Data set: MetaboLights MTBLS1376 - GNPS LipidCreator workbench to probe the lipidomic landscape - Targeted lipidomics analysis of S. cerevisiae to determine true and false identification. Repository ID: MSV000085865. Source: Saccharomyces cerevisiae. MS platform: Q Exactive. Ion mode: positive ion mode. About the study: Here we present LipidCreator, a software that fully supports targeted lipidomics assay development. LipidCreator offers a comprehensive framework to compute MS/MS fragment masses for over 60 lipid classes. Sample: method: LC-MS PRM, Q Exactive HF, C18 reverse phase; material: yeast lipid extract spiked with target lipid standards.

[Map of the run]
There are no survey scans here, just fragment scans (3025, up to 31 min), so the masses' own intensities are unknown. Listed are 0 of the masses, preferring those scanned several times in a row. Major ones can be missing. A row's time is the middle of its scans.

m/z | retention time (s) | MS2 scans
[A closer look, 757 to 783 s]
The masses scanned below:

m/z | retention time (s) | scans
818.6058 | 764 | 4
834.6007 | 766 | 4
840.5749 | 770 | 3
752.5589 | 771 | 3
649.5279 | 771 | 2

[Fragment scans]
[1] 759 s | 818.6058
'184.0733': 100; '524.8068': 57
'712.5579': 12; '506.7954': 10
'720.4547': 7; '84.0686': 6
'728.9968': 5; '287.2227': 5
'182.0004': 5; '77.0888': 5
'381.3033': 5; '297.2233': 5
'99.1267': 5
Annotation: Level 3: PC O-40:7 | C48H84NO7P | [M+H]+. Sum composition; the individual chains are not resolved.
Fragment ions: 182.0004: C7H5NO3P+ | 287.2227: C16H31O4+ | 712.5579: C45H77O4P+•

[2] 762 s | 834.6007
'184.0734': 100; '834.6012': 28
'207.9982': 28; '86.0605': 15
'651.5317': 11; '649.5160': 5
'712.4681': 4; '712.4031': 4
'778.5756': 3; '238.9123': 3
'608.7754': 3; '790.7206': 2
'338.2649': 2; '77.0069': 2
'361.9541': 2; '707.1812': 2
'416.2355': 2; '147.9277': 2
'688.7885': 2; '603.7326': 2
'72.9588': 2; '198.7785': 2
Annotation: Lipid: PC 40:6 (C48H84NO8P, [M+H]+).
Fragment ions: 86.0605: C4H8NO+ | 649.5160: C36H74O7P+ | 651.5317: C36H76O7P+ | 834.6012: C48H85NO8P+ (precursor)

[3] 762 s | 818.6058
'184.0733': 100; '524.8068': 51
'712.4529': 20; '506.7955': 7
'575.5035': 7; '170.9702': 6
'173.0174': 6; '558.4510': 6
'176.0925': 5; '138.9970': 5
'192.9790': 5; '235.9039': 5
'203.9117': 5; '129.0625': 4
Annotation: [M+H]+ of PC O-40:7, C48H84NO7P (rule-based lipid annotation).
Fragment ions: 176.0925: C7H14NO4+ | 558.4510: C35H60NO4+ | 575.5035: C37H67O4+

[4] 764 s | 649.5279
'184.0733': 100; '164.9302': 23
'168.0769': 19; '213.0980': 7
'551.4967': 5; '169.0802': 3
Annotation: SM 30:0;O2, C35H73N2O6P, [M+H]+; sphingomyelin by its class-specific fragments.

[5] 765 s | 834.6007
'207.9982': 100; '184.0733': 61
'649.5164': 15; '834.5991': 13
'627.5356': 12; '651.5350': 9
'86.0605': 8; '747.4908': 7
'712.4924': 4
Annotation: PC 40:6, C48H84NO8P, [M+H]+; phosphatidylcholine by its class-specific fragments. Only the total of carbons and double bonds is known.
Fragment ions: 86.0605: C4H8NO+ | 627.5356: C41H71O4+ | 649.5164: C36H74O7P+ | 651.5350: C43H71O4+ | 834.5991: C48H85NO8P+ (precursor)

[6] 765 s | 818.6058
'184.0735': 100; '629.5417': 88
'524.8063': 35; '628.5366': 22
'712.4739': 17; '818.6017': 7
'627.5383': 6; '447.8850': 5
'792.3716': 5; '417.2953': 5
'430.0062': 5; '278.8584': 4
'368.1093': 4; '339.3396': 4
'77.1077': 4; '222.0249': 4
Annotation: [M+H]+ of PC O-40:7, C48H84NO7P (rule-based lipid annotation).

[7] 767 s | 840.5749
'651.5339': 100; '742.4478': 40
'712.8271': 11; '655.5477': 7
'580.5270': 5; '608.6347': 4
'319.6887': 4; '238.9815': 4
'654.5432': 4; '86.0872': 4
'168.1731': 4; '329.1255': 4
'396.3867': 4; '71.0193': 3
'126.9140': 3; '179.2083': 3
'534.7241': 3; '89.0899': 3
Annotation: [M+NH4]+ of PG 40:6, C46H79O10P (rule-based lipid annotation).

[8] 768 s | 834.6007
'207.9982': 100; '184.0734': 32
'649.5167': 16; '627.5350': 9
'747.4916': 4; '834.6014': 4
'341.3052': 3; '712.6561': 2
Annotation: Tentative composition C48H85NO8P+.

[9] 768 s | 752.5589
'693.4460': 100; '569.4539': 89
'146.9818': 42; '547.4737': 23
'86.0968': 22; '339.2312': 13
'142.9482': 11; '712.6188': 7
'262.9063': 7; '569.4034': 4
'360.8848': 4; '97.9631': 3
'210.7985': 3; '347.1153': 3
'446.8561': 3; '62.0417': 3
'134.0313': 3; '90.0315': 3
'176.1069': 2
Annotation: Tentative composition C43H79NO7P+. A better scan would help confirm this.

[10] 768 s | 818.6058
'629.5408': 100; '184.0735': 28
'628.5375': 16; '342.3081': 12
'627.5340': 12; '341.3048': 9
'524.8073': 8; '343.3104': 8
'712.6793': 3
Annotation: Tentative composition C48H85NO7P+.

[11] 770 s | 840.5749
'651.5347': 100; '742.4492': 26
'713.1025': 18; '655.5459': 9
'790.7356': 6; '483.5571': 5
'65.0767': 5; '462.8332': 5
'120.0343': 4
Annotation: [M+NH4]+ of PG 40:6, C46H79O10P (rule-based lipid annotation).

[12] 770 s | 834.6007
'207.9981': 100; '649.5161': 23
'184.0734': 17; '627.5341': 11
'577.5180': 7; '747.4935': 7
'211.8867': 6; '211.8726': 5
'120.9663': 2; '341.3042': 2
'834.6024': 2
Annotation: Tentative composition C48H85NO8P+. Much of the strong signal is not assigned to this ion.

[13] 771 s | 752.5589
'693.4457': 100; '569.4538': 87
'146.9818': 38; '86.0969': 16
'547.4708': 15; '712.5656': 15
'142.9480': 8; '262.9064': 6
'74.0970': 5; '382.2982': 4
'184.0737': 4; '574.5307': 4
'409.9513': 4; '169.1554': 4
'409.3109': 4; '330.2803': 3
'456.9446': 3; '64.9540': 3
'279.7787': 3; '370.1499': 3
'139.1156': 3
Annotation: Tentative composition C43H79NO7P+. A better scan would help confirm this.

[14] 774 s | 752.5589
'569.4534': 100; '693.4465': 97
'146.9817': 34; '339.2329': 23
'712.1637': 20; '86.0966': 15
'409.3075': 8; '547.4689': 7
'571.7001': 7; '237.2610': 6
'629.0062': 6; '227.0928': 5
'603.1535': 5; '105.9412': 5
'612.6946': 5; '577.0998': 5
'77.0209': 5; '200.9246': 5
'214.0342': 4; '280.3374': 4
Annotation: Tentative composition C43H79NO7P+. A better scan would help confirm this.

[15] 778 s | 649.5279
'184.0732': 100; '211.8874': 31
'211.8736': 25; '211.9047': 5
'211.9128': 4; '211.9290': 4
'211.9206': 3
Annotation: sphingomyelin; SM 30:0;O2; C35H73N2O6P; [M+H]+.

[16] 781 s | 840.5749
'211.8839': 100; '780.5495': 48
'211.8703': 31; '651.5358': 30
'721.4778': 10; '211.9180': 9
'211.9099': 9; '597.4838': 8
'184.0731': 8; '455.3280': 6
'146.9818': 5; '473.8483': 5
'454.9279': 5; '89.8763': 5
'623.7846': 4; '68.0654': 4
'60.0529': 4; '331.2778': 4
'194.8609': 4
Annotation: Tentative composition C46H83NO10P+. Much of the strong signal is not assigned to this ion.

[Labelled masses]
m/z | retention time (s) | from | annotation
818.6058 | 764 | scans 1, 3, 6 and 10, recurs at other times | PC O-40:7, C48H84NO7P [M+H]+ (perhaps background, or a peak's tail)
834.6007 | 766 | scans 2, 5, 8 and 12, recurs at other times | PC 40:6, C48H84NO8P [M+H]+ (perhaps background, or a peak's tail)
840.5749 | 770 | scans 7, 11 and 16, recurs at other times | PG 40:6 or its isomer BMP, C46H79O10P [M+NH4]+ (perhaps background, or a peak's tail)
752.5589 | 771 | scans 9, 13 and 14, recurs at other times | tentatively C43H79NO7P+ (perhaps background, or a peak's tail)
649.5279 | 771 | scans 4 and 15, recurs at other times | SM 30:0;O2, C35H73N2O6P [M+H]+ (perhaps background, or a peak's tail)